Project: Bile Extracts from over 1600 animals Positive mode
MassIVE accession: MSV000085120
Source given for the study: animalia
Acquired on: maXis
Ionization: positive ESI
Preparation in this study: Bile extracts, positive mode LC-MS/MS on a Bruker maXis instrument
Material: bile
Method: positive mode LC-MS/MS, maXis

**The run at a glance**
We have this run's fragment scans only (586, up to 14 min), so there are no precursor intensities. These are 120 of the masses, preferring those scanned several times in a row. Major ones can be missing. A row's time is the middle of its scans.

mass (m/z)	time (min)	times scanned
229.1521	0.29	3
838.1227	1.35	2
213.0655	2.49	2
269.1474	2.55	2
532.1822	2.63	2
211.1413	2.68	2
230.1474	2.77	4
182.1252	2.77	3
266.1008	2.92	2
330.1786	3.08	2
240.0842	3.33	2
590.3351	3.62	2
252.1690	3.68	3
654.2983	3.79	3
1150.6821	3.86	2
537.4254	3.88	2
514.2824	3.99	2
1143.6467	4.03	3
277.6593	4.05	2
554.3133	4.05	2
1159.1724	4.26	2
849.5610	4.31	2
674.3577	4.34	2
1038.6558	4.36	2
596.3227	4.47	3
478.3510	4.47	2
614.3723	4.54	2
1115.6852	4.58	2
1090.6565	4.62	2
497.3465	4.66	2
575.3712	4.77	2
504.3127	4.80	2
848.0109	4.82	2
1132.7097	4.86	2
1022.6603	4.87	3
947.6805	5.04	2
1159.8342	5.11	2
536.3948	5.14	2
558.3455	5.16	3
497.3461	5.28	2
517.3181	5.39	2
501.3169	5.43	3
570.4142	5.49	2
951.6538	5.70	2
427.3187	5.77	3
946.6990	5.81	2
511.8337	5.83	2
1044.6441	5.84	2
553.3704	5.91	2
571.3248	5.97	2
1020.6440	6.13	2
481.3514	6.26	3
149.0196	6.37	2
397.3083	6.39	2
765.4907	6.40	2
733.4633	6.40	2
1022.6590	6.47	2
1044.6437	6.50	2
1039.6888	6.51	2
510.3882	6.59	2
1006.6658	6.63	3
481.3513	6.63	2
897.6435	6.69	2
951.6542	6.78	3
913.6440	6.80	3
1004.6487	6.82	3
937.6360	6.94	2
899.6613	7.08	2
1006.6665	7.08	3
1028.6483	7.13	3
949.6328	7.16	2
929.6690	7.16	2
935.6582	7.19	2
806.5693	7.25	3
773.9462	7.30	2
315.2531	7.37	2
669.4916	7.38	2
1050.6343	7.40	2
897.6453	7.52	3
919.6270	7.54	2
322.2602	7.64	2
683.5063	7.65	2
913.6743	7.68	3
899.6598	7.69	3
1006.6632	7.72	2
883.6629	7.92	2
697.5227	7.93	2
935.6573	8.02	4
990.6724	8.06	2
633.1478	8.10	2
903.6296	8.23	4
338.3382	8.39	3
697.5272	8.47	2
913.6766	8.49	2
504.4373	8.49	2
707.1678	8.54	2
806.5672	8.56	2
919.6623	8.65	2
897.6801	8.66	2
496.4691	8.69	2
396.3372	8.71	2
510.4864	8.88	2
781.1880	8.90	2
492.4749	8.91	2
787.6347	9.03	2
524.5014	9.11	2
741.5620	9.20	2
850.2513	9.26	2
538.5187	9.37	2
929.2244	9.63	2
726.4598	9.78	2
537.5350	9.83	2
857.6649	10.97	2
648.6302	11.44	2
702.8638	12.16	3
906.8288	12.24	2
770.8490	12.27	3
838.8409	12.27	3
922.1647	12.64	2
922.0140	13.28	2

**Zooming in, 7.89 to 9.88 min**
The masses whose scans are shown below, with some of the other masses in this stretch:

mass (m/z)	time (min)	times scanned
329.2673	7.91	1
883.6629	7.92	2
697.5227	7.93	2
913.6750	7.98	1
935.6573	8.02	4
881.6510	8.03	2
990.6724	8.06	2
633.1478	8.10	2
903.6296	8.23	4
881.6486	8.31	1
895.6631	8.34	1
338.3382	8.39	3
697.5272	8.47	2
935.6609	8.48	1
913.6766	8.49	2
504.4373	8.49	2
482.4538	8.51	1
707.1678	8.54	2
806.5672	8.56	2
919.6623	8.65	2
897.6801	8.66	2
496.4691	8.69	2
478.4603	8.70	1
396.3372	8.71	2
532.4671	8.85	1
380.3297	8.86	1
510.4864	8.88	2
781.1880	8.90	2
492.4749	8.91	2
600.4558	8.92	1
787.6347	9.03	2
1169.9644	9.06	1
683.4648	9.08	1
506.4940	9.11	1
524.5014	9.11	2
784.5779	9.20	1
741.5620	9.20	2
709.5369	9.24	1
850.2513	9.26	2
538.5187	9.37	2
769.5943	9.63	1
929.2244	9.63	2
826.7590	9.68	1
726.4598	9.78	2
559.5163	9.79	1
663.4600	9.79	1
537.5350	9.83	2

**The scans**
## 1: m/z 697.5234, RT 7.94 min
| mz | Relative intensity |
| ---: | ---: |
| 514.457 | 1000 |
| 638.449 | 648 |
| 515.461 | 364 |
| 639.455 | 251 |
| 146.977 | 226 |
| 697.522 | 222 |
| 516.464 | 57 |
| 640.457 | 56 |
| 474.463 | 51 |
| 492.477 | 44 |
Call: [M+Na]+ of SM 32:1;O2, C37H75N2O6P. Estimated probability 0.95.
Fragment ions: 638.449 C34H66NNaO6P+ (loss of C3H9N); 697.522 C37H75N2NaO6P+ precursor

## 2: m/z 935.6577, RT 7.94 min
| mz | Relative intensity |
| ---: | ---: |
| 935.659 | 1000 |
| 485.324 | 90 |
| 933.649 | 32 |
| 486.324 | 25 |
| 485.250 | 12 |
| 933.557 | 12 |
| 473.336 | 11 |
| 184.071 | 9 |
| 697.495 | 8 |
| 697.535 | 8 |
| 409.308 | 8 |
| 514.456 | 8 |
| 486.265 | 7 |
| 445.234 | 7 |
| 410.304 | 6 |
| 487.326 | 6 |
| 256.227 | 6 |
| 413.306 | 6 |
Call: Likely formula C25H48N2O3S ([2M+Na]+, ion C50H96N4NaO6S2+). Estimated probability 0.80. Likely class: Carboxylic acids and derivatives. This ion alone may not settle the call.
Fragment ions: 256.227 C15H30NO2+; 935.659 C50H96N4NaO6S2+ precursor

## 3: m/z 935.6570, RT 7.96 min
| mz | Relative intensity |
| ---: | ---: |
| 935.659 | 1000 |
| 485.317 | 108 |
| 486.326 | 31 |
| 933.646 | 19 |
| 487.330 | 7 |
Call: Likely formula C25H48N2O3S ([2M+Na]+, ion C50H96N4NaO6S2+). This ion alone may not settle the call. Estimated probability 0.76.

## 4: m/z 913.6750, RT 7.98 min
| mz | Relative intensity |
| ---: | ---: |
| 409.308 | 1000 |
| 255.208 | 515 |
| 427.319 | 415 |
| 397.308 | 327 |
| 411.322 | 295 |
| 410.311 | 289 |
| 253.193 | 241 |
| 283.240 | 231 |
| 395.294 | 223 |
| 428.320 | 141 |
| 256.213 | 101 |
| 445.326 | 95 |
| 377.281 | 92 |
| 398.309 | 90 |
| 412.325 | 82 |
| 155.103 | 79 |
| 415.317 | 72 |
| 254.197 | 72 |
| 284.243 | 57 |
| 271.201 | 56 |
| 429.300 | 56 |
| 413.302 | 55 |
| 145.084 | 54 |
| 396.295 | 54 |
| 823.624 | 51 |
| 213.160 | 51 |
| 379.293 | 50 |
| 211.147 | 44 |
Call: Elutes with scan 2, and the two masses fit one molecule, C25H48N2O3S, as [2M+Na]+ there and [2M+H]+ here. The ion is then C50H97N4O6S2+.
Fragment ions: 211.147 C16H19+; 213.160 C11H21N2O2+; 271.201 C14H27N2O3+; 283.240 C21H31+

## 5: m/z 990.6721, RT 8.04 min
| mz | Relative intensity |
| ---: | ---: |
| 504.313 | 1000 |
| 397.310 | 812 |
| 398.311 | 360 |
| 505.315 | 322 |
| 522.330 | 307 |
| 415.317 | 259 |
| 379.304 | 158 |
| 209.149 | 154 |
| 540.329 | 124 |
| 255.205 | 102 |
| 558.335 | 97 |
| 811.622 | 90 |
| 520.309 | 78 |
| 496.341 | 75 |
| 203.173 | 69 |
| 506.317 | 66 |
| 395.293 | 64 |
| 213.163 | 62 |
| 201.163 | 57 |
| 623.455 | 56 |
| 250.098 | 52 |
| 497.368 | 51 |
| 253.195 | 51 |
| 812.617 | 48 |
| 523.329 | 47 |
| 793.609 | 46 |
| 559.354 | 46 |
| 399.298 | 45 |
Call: Best ion formula, uncertain: C52H96NO16+. This ion alone may not settle the call. Estimated probability 0.62.
Fragment ions: 201.163 C15H21+; 213.163 C16H21+; 379.304 C20H43O6+; 395.293 C27H39O2+; 397.310 C27H41O2+; 415.317 C27H43O3+; 496.341 C31H46NO4+; 497.368 C25H53O9+; 623.455 C36H63O8+; 793.609 C43H85O12+; 811.622 C47H87O10+

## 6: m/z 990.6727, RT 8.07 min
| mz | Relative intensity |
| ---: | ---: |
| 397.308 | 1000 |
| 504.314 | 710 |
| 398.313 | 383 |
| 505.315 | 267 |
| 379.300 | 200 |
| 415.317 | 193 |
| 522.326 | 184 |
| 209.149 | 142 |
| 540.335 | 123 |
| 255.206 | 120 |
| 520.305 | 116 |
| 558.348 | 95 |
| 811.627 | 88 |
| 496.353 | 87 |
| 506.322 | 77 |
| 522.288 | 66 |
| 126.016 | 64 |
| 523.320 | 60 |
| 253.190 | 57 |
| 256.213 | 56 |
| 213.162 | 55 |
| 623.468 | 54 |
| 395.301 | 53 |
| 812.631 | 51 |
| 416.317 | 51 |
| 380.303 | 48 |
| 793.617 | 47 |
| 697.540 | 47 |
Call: Best ion formula, uncertain: C52H96NO16+. This ion alone may not settle the call. Estimated probability 0.56.
Fragment ions: 213.162 C16H21+; 379.300 C27H39O+; 395.301 C20H43O7+; 397.308 C27H41O2+; 415.317 C27H43O3+; 505.315 C29H45O7+; 558.348 C25H52NO12+; 623.468 C33H67O10+; 697.540 C37H77O11+; 793.617 C47H85O9+; 811.627 C47H87O10+

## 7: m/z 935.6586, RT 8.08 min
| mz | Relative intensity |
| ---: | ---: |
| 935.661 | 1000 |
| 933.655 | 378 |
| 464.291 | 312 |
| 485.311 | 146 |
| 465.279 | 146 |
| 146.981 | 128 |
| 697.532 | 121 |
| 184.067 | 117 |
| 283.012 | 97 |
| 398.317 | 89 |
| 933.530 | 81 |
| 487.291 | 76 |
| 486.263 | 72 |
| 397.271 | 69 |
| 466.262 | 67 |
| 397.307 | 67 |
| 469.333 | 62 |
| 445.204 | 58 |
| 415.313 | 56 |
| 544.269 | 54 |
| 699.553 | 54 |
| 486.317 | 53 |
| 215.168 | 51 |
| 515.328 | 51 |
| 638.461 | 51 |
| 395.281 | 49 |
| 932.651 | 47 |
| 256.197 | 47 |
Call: Likely formula C25H48N2O3S ([2M+Na]+, ion C50H96N4NaO6S2+). Estimated probability 0.83. Likely class: Carboxylic acids and derivatives. This ion alone may not settle the call.
Fragment ions: 146.981 C4N2NaO3+; 184.067 C5H11N3NaO3+; 544.269 C25H47NNaO6S2+; 935.661 C50H96N4NaO6S2+ precursor

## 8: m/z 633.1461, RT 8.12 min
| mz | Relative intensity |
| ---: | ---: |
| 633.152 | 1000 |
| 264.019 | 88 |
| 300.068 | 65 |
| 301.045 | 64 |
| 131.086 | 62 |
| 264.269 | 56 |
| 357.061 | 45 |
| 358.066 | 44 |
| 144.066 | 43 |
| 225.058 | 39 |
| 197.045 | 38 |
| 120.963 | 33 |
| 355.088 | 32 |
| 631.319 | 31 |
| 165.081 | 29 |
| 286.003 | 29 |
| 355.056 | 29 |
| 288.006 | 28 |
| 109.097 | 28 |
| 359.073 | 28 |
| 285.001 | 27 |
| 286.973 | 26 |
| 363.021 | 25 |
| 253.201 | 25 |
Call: Reads as siloxane background ion. A better scan would help confirm this. Estimated probability 0.93.

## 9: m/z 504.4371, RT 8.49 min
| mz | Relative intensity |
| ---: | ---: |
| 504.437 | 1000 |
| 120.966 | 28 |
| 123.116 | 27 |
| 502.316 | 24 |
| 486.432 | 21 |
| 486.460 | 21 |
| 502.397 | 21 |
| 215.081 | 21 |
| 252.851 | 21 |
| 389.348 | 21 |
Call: Ion formula C30H59NNaO3+; adduct and structure open. This ion alone may not settle the call.

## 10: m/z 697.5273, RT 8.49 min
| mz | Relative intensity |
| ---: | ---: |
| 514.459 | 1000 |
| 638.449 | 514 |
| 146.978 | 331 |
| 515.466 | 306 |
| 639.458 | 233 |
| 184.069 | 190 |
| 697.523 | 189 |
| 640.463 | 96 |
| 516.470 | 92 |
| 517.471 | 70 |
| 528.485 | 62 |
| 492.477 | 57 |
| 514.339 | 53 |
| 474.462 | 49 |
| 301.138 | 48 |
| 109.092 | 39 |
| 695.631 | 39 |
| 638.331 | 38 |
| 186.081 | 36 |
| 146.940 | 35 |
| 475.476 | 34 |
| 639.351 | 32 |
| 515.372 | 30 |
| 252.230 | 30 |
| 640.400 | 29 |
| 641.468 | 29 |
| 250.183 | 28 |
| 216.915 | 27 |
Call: Likely formula C37H75N2O6P ([M+Na]+, ion C37H75N2NaO6P+). A better scan would help confirm this. Estimated probability 0.81.
Fragment ions: 638.449 C34H66NNaO6P+ (loss of C3H9N); 697.523 C37H75N2NaO6P+ precursor

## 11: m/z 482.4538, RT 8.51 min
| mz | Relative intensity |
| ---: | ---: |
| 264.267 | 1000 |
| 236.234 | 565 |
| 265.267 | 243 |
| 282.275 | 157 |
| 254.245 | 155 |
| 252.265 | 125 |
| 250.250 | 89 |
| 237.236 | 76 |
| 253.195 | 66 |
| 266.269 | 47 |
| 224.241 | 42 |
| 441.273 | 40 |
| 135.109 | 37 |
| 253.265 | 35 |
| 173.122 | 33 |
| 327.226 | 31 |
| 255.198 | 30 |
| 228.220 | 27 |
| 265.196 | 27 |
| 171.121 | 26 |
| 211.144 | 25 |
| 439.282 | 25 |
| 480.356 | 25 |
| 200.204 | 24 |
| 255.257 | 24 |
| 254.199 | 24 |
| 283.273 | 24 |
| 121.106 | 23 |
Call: The fragments point to ceramide: Cer 18:1;O2/12:0, C30H59NO3, [M+H]+.
Fragment ions: 250.250 C17H32N+; 264.267 C18H34N+

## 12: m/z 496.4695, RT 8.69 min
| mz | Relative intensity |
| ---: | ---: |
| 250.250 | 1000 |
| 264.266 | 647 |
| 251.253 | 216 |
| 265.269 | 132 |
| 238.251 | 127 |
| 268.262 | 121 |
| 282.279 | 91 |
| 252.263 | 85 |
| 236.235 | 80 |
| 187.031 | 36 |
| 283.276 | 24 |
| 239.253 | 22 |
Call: ceramide; Cer 31:1;O2; C31H61NO3; [M+H]+.
Fragment ions: 236.235 C16H30N+; 238.251 C16H32N+; 264.266 C18H34N+; 268.262 C17H34NO+; 282.279 C18H36NO+

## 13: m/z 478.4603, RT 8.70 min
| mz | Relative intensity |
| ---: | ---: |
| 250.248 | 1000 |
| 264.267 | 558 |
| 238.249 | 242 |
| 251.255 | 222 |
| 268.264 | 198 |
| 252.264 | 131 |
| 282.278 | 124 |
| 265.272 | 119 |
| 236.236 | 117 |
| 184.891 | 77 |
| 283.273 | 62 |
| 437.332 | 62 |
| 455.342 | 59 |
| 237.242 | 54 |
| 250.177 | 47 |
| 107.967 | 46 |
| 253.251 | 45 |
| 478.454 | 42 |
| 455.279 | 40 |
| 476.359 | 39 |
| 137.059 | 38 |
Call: Appears at about the same time as scan 12, and together they fit one molecule, C31H61NO3, as [M+H]+ there and [M+H-H2O]+ here. The fragments point to ceramide: Cer 18:1;O2/13:0, C31H61NO3, [M+H-H2O]+.
Fragment ions: 236.236 C16H30N+; 253.251 C17H33O+; 264.267 C18H34N+; 268.264 C17H34NO+; 282.278 C18H36NO+

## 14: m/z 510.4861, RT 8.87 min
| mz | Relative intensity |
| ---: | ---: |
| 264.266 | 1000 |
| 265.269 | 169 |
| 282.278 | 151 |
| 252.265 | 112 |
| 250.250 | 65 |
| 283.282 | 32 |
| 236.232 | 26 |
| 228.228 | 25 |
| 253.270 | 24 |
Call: The fragments point to ceramide: Cer 18:1;O2/14:0, C32H63NO3, [M+H]+. Double-bond positions are not determined.
Fragment ions: 264.266 C18H34N+; 282.278 C18H36NO+

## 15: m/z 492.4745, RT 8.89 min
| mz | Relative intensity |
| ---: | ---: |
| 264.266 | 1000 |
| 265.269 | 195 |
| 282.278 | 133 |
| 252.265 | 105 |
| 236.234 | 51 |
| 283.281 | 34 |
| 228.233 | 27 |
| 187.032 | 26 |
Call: The fragments point to ceramide: Cer 18:1;O2/14:0, C32H63NO3, [M+H-H2O]+.
Fragment ions: 264.266 C18H34N+; 282.278 C18H36NO+

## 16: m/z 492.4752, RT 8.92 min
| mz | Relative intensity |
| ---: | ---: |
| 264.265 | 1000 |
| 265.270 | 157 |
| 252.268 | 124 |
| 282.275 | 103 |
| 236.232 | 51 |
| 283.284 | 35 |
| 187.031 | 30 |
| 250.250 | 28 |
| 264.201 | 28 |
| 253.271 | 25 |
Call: The fragments point to ceramide: Cer 18:1;O2/14:0, C32H63NO3, [M+H-H2O]+. Double-bond positions are not determined.
Fragment ions: 252.268 C17H34N+

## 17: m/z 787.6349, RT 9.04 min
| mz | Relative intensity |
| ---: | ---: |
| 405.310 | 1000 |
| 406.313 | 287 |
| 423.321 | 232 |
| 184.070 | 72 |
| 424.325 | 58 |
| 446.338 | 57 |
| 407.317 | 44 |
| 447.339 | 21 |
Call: Ion formula C54H84NaO2+; adduct and structure open. Estimated probability 1.00. Likely class: Steroids and steroid derivatives.
Fragment ions: 405.310 C27H42NaO+

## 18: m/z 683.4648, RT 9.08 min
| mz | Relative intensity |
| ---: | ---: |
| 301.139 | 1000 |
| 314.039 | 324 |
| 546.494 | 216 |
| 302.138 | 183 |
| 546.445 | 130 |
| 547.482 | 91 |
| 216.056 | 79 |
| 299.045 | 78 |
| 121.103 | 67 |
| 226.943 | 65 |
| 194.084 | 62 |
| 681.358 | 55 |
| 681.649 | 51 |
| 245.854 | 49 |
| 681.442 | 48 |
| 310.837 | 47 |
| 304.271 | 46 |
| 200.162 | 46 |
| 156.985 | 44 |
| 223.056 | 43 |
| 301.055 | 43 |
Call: Best ion formula, uncertain: C38H69KNaO6+. This ion alone may not settle the call. Estimated probability 0.65.

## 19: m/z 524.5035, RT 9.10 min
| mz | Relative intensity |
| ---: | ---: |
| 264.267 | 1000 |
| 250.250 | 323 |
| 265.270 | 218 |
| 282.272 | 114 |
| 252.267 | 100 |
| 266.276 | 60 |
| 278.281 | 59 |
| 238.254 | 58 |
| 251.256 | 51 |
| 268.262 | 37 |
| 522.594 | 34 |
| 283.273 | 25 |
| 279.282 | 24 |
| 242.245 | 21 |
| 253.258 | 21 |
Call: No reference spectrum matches. Tentative formulas, best first: C33H66NO3+, score 0.63. If right, neutral C33H65NO3, [M+H]+. Assuming C33H66NO3+: assigned ions: 264.267 C18H34N+, 252.267 C17H34N+, 250.250 C17H32N+, 238.254 C16H32N+.

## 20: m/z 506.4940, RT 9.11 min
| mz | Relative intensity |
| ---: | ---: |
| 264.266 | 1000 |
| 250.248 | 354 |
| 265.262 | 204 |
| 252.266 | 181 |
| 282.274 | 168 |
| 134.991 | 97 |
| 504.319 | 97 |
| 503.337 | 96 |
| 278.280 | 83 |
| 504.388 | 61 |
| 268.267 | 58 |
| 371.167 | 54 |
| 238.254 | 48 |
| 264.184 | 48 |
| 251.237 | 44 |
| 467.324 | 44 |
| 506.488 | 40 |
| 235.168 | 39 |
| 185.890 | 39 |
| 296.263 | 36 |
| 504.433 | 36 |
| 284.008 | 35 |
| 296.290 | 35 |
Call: Level 3: Cer 18:1;O2/15:0 | C33H65NO3 | [M+H-H2O]+. Double-bond positions are not determined.
Fragment ions: 238.254 C16H32N+; 251.237 C17H31O+; 252.266 C17H34N+; 264.266 C18H34N+; 506.488 C33H64NO2+ precursor

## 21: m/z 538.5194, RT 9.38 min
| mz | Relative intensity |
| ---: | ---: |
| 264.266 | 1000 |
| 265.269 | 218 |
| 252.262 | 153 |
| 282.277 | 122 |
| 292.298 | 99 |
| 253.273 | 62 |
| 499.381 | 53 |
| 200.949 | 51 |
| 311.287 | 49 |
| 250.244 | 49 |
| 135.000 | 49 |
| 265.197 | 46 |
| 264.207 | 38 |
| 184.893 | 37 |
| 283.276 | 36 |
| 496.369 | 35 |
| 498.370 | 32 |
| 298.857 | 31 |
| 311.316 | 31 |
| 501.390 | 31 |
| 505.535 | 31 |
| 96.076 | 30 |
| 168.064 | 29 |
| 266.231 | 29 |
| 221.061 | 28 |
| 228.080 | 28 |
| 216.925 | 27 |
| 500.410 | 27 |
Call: The fragments point to ceramide: Cer 18:1;O2/16:0, C34H67NO3, [M+H]+.
Fragment ions: 264.266 C18H34N+; 282.277 C18H36NO+; 292.298 C20H38N+

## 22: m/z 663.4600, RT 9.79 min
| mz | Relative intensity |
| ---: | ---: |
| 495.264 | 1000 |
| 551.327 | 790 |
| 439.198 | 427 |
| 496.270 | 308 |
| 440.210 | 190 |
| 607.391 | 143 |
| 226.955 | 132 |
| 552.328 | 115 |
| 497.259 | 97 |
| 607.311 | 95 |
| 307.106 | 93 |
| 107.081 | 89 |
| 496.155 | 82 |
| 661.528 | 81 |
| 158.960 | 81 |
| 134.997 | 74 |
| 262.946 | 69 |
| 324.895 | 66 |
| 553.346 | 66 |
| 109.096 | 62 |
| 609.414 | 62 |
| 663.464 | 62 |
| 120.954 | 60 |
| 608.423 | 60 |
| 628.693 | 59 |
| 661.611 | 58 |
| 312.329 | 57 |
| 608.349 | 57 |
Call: Likely Tris(2,4-di-tert-butylphenyl)phosphate, CC(C)(C)c1ccc(OP(=O)(Oc2ccc(C(C)(C)C)cc2C(C)(C)C)Oc2ccc(C(C)(C)C)cc2C(C)(C)C)c(C(C)(C)C)c1 (C42H63O4P, [M+H]+). Estimated probability 0.79. Likely class: Organic phosphoric acids and derivatives.
Possible structures for C42H63O4P [M+H]+ (probability): 0.79 Tris(2,4-di-tert-butylphenyl)phosphate, CC(C)(C)c1ccc(OP(=O)(Oc2ccc(C(C)(C)C)cc2C(C)(C)C)Oc2ccc(C(C)(C)C)cc2C(C)(C)C)c(C(C)(C)C)c1; 0.21 other
Fragment ions: 307.106 C16H20O4P+; 439.198 C26H32O4P+; 495.264 C30H40O4P+; 551.327 C34H48O4P+; 553.346 C34H50O4P+; 607.391 C38H56O4P+ (loss of C4H8)

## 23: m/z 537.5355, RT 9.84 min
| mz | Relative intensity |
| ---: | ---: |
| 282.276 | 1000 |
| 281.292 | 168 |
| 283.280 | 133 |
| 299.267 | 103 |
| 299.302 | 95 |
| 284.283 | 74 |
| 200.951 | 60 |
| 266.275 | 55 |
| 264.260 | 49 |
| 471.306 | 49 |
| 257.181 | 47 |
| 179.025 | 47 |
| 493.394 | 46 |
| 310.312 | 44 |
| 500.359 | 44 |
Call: Likely formula C34H68N2O2 ([M+H]+, ion C34H69N2O2+). Estimated probability 0.94.
Possible structures for C34H68N2O2 [M+H]+ (probability): 0.50 N-[2-(hexadecanoylamino)ethyl]hexadecanamide, CCCCCCCCCCCCCCCC(=O)NCCNC(=O)CCCCCCCCCCCCCCC; 0.50 other
Fragment ions: 281.292 C18H37N2+; 282.276 C18H36NO+; 299.267 C17H35N2O2+; 299.302 C18H39N2O+; 310.312 C20H40NO+

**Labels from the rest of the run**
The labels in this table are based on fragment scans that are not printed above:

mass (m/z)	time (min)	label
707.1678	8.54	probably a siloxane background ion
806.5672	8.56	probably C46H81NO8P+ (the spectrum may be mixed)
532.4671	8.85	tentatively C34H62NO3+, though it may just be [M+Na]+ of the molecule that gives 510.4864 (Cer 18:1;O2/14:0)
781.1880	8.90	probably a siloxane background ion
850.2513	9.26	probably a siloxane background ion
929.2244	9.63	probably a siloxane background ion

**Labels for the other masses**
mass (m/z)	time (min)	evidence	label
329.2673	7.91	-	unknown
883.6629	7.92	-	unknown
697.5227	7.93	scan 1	SM 32:1;O2, C37H75N2O6P [M+Na]+
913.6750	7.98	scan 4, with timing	probably [2M+H]+ of the molecule that gives 935.6573 (C25H48N2O3S)
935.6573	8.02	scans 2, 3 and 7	probably C25H48N2O3S [2M+Na]+
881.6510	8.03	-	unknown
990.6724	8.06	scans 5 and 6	tentatively C52H96NO16+
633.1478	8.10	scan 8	probably a siloxane background ion
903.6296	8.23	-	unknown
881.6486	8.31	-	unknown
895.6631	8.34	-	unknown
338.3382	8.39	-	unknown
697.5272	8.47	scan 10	probably C37H75N2O6P [M+Na]+
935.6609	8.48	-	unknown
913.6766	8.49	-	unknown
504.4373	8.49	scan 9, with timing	probably [M+Na]+ of the molecule that gives 482.4538 (Cer 18:1;O2/12:0)
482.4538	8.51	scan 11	Cer 18:1;O2/12:0, C30H59NO3 [M+H]+
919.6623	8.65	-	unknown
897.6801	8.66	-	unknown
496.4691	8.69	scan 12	Cer 31:1;O2, C31H61NO3 [M+H]+
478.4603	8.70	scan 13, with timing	probably [M+H-H2O]+ of the molecule that gives 496.4691 (Cer 31:1;O2)
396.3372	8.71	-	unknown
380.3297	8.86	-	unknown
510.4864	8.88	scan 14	Cer 18:1;O2/14:0, C32H63NO3 [M+H]+
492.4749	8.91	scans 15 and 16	Cer 18:1;O2/14:0, C32H63NO3 [M+H-H2O]+
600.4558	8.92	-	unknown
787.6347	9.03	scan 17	C54H84NaO2+
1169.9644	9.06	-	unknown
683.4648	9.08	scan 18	tentatively C38H69KNaO6+
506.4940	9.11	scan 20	Cer 18:1;O2/15:0, C33H65NO3 [M+H-H2O]+
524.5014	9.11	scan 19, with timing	probably [M+H]+ of the molecule that gives 506.4940 (Cer 18:1;O2/15:0)
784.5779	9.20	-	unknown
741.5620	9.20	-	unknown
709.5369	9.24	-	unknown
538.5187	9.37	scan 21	Cer 18:1;O2/16:0, C34H67NO3 [M+H]+
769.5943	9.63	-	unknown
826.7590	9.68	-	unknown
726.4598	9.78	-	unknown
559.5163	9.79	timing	probably [M+Na]+ of the molecule that gives 537.5350 (C34H68N2O2)
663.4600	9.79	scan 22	likely Tris(2,4-di-tert-butylphenyl)phosphate, C42H63O4P [M+H]+, usually a lab contaminant
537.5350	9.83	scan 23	probably C34H68N2O2 [M+H]+

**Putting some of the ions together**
- At 8.02 min, 2 masses probably come from one molecule, C25H48N2O3S: 935.6573 [2M+Na]+ and 913.6750 [2M+H]+.
- At 8.51 min, 2 masses probably come from one molecule, Cer 18:1;O2/12:0 (C30H59NO3): 482.4538 [M+H]+ and 504.4373 [M+Na]+.
- At 8.69 min, 2 masses probably come from one molecule, Cer 31:1;O2 (C31H61NO3): 496.4691 [M+H]+ and 478.4603 [M+H-H2O]+.
- At 9.11 min, 2 masses probably come from one molecule, Cer 18:1;O2/15:0 (C33H65NO3): 506.4940 [M+H-H2O]+ and 524.5014 [M+H]+.
- At 9.83 min, 2 masses probably come from one molecule, C34H68N2O2: 537.5350 [M+H]+ and 559.5163 [M+Na]+.